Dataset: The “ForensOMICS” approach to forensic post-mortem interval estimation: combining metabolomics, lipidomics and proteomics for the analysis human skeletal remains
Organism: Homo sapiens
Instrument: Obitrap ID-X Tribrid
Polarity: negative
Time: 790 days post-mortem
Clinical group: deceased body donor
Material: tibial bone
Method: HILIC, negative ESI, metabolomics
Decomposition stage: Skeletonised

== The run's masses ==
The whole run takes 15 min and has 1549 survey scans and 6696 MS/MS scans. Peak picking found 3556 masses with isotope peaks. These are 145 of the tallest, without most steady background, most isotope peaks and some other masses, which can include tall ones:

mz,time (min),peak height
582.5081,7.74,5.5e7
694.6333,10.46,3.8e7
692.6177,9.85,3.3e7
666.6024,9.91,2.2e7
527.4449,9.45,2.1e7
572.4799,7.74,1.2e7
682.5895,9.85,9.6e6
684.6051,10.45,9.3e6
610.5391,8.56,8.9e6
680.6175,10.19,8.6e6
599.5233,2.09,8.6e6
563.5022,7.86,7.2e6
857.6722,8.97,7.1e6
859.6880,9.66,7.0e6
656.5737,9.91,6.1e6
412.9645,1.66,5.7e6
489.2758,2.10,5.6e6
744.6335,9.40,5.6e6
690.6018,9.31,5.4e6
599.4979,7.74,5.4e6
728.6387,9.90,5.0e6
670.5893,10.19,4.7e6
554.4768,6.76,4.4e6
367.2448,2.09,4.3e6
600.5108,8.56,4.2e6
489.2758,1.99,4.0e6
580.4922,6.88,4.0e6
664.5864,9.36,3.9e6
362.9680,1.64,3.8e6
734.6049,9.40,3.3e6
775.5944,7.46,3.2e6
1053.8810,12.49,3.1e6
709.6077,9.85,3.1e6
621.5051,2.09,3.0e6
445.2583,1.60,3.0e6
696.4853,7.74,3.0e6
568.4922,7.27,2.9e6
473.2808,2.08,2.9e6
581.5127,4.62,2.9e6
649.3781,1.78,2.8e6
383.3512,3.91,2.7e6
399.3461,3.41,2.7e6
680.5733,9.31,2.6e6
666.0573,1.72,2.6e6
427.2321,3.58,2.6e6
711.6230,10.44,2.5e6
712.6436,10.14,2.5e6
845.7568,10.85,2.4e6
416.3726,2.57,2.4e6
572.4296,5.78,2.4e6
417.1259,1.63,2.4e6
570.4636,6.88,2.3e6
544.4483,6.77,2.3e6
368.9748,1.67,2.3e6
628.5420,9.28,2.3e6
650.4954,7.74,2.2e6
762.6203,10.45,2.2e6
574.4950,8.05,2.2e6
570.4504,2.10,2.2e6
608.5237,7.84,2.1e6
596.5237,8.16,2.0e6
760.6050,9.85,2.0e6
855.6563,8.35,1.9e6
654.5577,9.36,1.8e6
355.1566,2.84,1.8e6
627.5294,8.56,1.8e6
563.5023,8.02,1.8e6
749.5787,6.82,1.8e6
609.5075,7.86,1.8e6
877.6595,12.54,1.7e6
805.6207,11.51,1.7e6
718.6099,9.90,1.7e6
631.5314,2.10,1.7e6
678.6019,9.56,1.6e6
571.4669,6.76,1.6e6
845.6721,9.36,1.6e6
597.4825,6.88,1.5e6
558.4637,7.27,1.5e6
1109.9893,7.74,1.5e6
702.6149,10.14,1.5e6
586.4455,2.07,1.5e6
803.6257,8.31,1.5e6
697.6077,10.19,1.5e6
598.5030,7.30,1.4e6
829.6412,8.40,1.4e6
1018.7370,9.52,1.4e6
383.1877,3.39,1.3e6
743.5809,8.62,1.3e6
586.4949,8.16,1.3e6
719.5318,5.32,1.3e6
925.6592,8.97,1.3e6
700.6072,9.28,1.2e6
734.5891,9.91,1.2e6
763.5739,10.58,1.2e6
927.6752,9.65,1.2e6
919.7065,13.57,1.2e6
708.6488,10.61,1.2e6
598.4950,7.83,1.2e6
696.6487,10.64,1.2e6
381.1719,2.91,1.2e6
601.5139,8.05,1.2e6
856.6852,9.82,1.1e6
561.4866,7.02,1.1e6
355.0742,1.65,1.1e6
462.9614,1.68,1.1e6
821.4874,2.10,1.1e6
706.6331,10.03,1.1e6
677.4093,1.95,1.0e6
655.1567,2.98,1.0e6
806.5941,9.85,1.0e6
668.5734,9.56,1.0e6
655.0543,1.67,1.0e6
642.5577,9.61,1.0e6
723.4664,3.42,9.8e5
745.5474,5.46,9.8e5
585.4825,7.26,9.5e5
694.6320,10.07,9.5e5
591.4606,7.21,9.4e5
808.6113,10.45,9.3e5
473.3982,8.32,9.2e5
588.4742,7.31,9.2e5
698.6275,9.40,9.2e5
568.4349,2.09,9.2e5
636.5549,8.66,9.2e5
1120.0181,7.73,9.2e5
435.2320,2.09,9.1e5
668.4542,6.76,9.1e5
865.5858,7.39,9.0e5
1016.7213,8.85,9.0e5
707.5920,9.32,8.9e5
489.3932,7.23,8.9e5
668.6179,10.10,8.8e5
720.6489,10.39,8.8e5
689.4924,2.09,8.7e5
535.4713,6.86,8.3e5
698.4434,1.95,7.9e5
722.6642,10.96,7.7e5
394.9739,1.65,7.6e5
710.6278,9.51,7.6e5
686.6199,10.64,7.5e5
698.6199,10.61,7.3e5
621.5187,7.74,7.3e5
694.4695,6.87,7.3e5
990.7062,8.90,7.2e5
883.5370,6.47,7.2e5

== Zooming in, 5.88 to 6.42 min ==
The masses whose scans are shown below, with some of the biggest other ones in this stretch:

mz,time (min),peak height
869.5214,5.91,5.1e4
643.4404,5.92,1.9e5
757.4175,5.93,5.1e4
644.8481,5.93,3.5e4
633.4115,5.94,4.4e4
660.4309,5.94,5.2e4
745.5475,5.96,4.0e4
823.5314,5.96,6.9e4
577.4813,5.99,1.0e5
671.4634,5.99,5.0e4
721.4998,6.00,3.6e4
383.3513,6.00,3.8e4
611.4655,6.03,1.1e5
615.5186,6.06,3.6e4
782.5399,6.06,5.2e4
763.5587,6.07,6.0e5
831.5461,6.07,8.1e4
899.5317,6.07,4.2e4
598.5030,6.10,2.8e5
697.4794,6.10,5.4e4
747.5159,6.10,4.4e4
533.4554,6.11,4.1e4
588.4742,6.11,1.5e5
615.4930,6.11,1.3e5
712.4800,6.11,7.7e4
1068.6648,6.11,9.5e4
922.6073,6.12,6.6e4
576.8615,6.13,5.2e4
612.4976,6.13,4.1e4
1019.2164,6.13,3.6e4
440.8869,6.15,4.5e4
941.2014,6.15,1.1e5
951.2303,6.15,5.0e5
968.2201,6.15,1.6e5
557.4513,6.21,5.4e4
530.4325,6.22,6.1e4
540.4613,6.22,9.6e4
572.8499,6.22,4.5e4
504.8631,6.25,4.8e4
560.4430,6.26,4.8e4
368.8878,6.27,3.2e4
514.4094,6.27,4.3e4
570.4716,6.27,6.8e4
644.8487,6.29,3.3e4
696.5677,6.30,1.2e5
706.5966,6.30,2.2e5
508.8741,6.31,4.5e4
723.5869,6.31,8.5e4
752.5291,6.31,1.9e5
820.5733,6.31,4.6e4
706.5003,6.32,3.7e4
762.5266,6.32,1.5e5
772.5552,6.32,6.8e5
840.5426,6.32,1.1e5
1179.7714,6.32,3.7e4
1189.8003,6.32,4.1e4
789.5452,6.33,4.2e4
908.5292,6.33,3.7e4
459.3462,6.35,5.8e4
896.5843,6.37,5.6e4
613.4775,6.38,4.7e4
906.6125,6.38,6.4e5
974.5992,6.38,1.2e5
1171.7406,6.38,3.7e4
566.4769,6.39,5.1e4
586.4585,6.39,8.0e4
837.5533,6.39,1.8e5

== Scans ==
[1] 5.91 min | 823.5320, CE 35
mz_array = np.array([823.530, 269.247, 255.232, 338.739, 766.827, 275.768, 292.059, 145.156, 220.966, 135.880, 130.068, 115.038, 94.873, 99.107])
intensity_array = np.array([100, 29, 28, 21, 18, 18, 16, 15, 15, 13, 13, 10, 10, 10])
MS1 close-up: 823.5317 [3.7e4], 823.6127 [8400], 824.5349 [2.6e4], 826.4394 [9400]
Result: Ion formula probably C42H80O13P-. A better scan would help confirm this.

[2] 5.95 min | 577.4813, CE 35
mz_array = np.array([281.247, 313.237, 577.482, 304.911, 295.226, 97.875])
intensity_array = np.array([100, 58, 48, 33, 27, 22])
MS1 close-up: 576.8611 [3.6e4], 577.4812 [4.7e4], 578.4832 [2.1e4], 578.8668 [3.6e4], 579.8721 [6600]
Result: Ion formula C36H65O5-; adduct and structure open. Confidence 0.98.
Assigned peaks:
281.247: C18H33O2-
295.226: C18H31O3-
313.237: C18H33O4-
577.482: C36H65O5- (precursor)

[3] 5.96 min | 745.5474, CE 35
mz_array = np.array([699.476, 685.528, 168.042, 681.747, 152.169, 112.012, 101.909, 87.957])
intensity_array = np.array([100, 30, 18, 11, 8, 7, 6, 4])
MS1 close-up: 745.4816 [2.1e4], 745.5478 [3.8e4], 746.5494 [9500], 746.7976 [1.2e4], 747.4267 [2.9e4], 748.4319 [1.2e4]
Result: Lipid: SM 34:2;O2 (C39H77N2O6P, [M+HCOO]-). Only the total of carbons and double bonds is known.
Assigned peaks:
168.042: C4H11NO4P-
685.528: C38H74N2O6P- (C2H4O2 lost)

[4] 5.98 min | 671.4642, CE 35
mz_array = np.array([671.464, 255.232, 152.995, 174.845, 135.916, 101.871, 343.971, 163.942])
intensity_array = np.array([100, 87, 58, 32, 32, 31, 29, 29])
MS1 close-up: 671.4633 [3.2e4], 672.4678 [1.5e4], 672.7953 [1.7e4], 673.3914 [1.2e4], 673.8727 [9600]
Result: Ion formula C37H68O8P-; adduct and structure open. A better scan would help confirm this.

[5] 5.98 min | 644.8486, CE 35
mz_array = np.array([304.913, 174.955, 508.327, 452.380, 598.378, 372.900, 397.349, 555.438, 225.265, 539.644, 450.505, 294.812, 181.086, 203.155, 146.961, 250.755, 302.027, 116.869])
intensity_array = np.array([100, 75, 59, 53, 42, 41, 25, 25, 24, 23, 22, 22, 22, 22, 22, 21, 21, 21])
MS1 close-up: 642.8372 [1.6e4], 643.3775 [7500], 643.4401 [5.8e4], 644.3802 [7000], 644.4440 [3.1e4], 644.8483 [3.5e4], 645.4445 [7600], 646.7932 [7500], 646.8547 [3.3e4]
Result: Likely inorganic or metal-containing ion. A better scan would help confirm this. Confidence 0.78. The spectrum may be mixed.

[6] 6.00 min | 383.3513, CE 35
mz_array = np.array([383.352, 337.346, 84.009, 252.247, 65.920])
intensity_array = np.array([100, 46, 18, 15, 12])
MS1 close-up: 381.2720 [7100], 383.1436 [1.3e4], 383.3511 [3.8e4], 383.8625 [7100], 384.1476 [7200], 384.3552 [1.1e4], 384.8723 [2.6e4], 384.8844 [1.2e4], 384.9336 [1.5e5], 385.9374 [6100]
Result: Ion formula C24H47O3-; adduct and structure open. Confidence 0.92.
Assigned peaks:
337.346: C23H45O- (CH2O2 lost)
383.352: C24H47O3- (precursor)

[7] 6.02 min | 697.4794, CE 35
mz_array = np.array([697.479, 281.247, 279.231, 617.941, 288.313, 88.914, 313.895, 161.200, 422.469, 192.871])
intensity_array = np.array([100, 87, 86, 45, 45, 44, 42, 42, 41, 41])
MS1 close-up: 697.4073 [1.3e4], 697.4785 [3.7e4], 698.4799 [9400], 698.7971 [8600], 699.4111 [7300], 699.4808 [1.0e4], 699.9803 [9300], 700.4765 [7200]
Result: A weak lead: PA 36:3, C39H71O8P, [M-H]-.

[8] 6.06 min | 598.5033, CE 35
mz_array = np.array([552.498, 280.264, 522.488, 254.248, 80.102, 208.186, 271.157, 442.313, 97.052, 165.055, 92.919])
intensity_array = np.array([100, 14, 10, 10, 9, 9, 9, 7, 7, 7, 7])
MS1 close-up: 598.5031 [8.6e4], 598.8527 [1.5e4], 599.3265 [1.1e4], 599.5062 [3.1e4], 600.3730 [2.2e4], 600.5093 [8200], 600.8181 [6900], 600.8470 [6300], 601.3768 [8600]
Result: Ion formula C35H68NO6-; adduct and structure open. Confidence 1.00.
Assigned peaks:
165.055: C9H9O3-
254.248: C16H32NO-
280.264: C18H34NO-
442.313: C24H44NO6-
522.488: C33H64NO3- (C2H4O3 lost)
552.498: C34H66NO4- (CH2O2 lost)

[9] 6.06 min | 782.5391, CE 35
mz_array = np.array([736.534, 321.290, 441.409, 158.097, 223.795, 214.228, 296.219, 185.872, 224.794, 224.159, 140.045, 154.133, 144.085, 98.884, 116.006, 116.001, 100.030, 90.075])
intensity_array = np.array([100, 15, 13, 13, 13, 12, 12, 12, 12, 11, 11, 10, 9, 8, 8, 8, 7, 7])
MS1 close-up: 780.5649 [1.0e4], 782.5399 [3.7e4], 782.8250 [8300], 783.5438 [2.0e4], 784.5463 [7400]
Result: Precursor loses CH2O2 to 736.534.

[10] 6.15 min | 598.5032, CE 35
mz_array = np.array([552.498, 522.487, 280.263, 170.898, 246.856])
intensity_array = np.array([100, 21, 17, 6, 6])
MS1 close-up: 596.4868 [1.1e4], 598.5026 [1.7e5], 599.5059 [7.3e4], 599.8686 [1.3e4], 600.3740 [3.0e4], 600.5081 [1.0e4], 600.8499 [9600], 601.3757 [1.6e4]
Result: Ion formula C35H68NO6-; adduct and structure open. Confidence 1.00.
Assigned peaks:
280.263: C18H34NO-
522.487: C33H64NO3- (C2H4O3 lost)
552.498: C34H66NO4- (CH2O2 lost)

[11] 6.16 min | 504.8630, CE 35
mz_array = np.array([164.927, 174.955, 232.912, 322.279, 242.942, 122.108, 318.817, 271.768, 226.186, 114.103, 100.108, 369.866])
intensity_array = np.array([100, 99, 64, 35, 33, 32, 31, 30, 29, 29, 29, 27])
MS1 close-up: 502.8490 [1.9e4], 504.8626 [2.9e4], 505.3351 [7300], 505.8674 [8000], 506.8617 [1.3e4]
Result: Likely inorganic or metal-containing ion. Confidence 0.65.

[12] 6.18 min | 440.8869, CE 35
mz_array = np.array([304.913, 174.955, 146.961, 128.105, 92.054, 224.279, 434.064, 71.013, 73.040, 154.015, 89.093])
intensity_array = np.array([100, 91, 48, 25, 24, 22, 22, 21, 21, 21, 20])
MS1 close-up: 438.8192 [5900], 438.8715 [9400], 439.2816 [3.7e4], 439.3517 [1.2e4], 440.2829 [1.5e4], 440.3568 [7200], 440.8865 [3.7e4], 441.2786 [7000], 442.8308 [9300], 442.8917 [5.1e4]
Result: No confident match or formula.

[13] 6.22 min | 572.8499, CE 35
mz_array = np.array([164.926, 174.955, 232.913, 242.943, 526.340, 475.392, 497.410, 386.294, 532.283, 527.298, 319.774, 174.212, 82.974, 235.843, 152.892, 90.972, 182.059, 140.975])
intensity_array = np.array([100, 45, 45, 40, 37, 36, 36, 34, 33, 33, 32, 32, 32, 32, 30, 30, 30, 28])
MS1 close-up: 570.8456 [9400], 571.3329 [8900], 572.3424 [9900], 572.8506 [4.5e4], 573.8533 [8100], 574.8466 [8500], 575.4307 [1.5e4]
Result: Likely inorganic or metal-containing ion. A better scan would help confirm this. Confidence 0.78.

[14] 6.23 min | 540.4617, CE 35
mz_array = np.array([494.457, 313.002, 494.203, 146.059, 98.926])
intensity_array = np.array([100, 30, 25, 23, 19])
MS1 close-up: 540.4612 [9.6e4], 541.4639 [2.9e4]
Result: Ion formula C32H62NO5-; adduct and structure open. Confidence 0.94.
Assigned peaks:
494.457: C31H60NO3- (CH2O2 lost)

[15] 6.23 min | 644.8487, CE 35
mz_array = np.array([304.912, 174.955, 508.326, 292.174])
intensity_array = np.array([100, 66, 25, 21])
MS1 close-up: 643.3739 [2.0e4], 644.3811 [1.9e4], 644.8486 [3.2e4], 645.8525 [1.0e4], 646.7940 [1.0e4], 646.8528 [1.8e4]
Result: Likely inorganic or metal-containing ion. Confidence 0.65.

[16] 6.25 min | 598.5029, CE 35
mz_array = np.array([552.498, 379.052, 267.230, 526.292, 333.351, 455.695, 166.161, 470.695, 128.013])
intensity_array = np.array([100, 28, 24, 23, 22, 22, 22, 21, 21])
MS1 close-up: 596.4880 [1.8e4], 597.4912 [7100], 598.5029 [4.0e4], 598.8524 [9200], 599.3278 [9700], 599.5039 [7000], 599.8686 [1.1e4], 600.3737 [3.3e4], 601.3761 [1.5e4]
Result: Ion formula probably C35H68NO6-. Confidence 0.69.
Assigned peaks:
166.161: C11H20N-
267.230: C17H31O2-
333.351: C24H45-
552.498: C34H66NO4- (CH2O2 lost)

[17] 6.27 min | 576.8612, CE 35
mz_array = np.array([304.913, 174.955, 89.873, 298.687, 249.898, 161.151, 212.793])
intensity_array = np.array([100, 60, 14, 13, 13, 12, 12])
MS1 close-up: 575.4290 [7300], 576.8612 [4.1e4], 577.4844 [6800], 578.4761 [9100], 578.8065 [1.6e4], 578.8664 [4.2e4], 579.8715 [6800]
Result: Likely inorganic or metal-containing ion. Confidence 0.65.

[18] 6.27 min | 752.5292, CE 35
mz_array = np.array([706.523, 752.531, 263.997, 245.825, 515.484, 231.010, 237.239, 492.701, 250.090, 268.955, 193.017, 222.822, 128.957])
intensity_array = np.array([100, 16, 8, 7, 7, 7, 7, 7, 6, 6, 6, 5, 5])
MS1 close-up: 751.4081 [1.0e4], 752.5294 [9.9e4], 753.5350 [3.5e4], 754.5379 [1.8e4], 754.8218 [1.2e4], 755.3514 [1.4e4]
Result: Ion formula C42H74NO10-; adduct and structure open. A better scan would help confirm this. Confidence 0.98.
Assigned peaks:
250.090: C9H16NO7-
263.997: C7H6NO10-
515.484: C35H63O2-
706.523: C41H72NO8- (CH2O2 lost)
752.531: C42H74NO10- (precursor)

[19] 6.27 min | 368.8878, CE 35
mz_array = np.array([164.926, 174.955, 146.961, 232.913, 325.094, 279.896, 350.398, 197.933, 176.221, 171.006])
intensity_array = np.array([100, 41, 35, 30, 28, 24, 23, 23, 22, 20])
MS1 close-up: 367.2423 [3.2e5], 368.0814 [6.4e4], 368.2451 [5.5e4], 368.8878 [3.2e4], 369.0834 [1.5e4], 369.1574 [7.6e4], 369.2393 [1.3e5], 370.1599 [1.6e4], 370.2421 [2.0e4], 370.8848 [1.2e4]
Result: Likely inorganic or metal-containing ion. Confidence 0.80. The spectrum may be mixed.

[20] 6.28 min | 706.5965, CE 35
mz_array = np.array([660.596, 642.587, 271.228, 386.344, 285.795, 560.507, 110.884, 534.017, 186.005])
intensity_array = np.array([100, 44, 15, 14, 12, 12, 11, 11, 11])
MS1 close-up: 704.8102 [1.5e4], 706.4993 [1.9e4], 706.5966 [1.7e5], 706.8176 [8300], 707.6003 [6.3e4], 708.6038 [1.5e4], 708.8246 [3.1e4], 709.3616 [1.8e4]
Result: Tentative formulas, best first: C43H80NO6- 0.69. Under C43H80NO6-: assigned ions: 660.596 C42H78NO4-, 642.587 C42H76NO3-, 560.507 C36H66NO3-, 386.344 C26H44NO-, 271.228 C16H31O3-, 186.005 C6H4NO6-.

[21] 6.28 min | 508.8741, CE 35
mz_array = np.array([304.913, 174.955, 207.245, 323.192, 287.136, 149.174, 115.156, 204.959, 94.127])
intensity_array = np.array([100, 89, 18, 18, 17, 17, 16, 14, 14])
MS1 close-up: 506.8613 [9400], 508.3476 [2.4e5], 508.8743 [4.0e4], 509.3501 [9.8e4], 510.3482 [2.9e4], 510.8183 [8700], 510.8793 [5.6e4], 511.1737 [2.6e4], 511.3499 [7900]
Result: Likely inorganic or metal-containing ion. A better scan would help confirm this. Confidence 0.78. The spectrum may be mixed.

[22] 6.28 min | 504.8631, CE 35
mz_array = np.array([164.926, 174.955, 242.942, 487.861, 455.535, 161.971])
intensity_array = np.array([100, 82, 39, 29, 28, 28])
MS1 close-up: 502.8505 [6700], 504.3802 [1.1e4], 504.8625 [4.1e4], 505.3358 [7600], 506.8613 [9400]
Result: Likely inorganic or metal-containing ion. Confidence 0.80.

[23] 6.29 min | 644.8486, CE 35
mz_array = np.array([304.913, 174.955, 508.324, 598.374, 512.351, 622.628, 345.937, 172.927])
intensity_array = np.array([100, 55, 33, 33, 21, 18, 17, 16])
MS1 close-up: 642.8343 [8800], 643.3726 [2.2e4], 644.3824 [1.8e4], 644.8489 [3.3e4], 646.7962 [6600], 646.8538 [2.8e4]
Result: Likely inorganic or metal-containing ion. A better scan would help confirm this. Confidence 0.78.

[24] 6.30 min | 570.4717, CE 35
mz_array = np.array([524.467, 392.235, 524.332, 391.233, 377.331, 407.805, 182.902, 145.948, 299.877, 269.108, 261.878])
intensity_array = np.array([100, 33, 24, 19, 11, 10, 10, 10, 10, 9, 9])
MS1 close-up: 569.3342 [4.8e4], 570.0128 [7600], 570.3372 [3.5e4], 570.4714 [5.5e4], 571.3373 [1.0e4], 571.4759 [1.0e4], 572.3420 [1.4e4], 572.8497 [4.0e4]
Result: Ion formula probably C33H64NO6-. Confidence 0.71.
Assigned peaks:
524.467: C32H62NO4- (CH2O2 lost)

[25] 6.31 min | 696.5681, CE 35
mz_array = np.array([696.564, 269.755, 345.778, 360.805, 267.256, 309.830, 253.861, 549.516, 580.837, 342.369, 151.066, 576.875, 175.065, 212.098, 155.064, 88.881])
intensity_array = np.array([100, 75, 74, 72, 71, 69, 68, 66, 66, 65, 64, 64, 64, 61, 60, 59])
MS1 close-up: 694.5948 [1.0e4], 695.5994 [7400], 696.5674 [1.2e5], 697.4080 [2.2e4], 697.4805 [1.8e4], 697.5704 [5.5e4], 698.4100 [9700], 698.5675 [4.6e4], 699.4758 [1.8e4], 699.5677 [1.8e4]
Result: Likely inorganic or metal-containing ion. Confidence 0.65.

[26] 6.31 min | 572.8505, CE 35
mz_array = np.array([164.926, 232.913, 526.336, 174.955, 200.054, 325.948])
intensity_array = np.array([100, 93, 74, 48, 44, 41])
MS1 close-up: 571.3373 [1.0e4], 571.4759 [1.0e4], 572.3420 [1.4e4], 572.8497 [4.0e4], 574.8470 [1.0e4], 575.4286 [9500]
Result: Likely inorganic or metal-containing ion. Confidence 0.80.

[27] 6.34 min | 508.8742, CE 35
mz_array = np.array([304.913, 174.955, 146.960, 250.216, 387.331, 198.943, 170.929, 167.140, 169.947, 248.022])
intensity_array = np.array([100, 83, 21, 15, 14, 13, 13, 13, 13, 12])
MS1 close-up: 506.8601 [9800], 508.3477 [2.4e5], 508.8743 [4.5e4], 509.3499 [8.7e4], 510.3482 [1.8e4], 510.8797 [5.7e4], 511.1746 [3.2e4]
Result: Likely inorganic or metal-containing ion. Confidence 0.80. The spectrum may be mixed.

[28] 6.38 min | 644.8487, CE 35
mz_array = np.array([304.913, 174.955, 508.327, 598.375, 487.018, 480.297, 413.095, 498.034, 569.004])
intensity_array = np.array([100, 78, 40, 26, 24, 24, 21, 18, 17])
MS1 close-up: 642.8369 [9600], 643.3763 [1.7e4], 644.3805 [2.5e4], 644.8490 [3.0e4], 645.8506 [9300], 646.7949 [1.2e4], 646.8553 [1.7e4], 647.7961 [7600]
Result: Likely inorganic or metal-containing ion. Confidence 0.80.

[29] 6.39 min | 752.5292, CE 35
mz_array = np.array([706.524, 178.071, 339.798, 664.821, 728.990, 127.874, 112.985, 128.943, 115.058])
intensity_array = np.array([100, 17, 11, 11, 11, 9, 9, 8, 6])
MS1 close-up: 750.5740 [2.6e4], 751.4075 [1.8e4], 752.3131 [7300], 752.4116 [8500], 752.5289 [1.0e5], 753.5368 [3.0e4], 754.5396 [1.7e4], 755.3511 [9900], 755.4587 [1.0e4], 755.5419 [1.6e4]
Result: Ion formula probably C42H74NO10-. A better scan would help confirm this. Confidence 0.69.
Assigned peaks:
178.071: C6H12NO5-
706.524: C41H72NO8- (CH2O2 lost)

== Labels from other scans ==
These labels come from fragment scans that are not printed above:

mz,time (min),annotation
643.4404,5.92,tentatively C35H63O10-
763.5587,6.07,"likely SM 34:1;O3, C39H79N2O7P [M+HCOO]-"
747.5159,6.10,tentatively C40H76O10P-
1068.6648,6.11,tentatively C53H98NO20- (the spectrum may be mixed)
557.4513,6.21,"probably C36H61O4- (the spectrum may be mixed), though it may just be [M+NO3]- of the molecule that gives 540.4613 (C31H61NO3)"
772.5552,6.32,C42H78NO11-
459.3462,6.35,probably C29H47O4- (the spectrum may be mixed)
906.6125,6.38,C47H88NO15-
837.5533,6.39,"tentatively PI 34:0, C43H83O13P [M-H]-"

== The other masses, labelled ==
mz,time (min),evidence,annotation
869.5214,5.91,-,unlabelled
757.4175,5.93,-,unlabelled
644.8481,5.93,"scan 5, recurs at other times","probably an inorganic or metal-containing ion (perhaps background, or a peak's tail)"
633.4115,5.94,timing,probably [M+Cl]- of the molecule that gives 643.4404 (tentatively C34H62O8)
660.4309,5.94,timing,probably [M+NO3]- of the molecule that gives 643.4404 (tentatively C34H62O8)
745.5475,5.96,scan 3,"SM 34:2;O2, C39H77N2O6P [M+HCOO]-"
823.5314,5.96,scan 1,tentatively C42H80O13P-
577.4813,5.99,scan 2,C36H65O5-
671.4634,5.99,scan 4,probably C37H68O8P-
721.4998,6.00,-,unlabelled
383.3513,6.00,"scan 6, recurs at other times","C24H47O3- (perhaps background, or a peak's tail)"
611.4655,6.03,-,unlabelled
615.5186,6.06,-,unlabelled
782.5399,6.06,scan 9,unlabelled
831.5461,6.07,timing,probably [M+HCOO+HCOONa]- of the molecule that gives 763.5587 (likely SM 34:1;O3)
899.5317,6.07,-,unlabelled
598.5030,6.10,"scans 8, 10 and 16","C35H68NO6-, which with 588.4742 and 615.4930 fits [M+HCOO]- of C34H67NO4"
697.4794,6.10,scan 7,"tentatively PA 36:3, C39H71O8P [M-H]-"
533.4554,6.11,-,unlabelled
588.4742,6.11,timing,probably [M+Cl]- of the molecule that gives 598.5030 (C34H67NO4)
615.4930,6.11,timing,probably [M+NO3]- of the molecule that gives 598.5030 (C34H67NO4)
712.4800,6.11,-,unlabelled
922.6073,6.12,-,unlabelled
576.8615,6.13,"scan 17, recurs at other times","probably an inorganic or metal-containing ion (perhaps background, or a peak's tail)"
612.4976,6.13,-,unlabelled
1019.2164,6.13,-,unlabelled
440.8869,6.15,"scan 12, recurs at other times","unlabelled (perhaps background, or a peak's tail)"
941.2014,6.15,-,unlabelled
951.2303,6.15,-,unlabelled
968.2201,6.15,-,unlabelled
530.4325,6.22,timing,probably [M+Cl]- of the molecule that gives 540.4613 (C31H61NO3)
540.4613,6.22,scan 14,"C32H62NO5-, which with 530.4325 fits [M+HCOO]- of C31H61NO3"
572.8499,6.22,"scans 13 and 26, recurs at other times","probably an inorganic or metal-containing ion (perhaps background, or a peak's tail)"
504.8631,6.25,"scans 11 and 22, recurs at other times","probably an inorganic or metal-containing ion (perhaps background, or a peak's tail)"
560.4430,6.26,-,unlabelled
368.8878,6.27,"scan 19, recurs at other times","probably an inorganic or metal-containing ion (perhaps background, or a peak's tail)"
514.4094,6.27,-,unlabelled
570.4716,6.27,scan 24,tentatively C33H64NO6-
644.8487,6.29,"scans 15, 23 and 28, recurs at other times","probably an inorganic or metal-containing ion (perhaps background, or a peak's tail)"
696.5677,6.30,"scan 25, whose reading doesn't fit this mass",unlabelled
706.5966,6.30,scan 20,unlabelled
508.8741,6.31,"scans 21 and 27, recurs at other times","probably an inorganic or metal-containing ion (perhaps background, or a peak's tail)"
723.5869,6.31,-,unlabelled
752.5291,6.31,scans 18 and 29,probably C42H74NO10-
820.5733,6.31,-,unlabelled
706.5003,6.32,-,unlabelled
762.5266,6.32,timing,probably [M+Cl]- of the molecule that gives 772.5552 (C41H77NO9)
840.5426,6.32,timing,probably [M+HCOO+HCOONa]- of the molecule that gives 772.5552 (C41H77NO9)
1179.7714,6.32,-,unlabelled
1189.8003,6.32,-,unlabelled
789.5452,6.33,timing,probably [M+NO3]- of the molecule that gives 772.5552 (C41H77NO9)
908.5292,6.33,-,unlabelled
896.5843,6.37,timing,probably [M+Cl]- of the molecule that gives 906.6125 (C46H87NO13)
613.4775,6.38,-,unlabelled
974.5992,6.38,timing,probably [M+HCOO+HCOONa]- of the molecule that gives 906.6125 (C46H87NO13)
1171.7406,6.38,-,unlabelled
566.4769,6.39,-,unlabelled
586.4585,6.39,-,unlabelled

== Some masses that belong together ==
- At 5.92 min, 3 masses probably come from one molecule, C34H62O8: 643.4404 [M+HCOO]-, 633.4115 [M+Cl]- and 660.4309 [M+NO3]-.
- At 6.07 min, 2 masses probably come from one molecule, likely SM 34:1;O3 (C39H79N2O7P): 763.5587 [M+HCOO]- and 831.5461 [M+HCOO+HCOONa]-.
- At 6.10 min, 3 masses probably come from one molecule, C34H67NO4: 598.5030 [M+HCOO]-, 588.4742 [M+Cl]- and 615.4930 [M+NO3]-.
- At 6.22 min, 2 masses probably come from one molecule, C31H61NO3: 540.4613 [M+HCOO]- and 530.4325 [M+Cl]-.
- At 6.32 min, 4 masses probably come from one molecule, C41H77NO9: 772.5552 [M+HCOO]-, 762.5266 [M+Cl]-, 789.5452 [M+NO3]- and 840.5426 [M+HCOO+HCOONa]-.
- At 6.38 min, 3 masses probably come from one molecule, C46H87NO13: 906.6125 [M+HCOO]-, 896.5843 [M+Cl]- and 974.5992 [M+HCOO+HCOONa]-.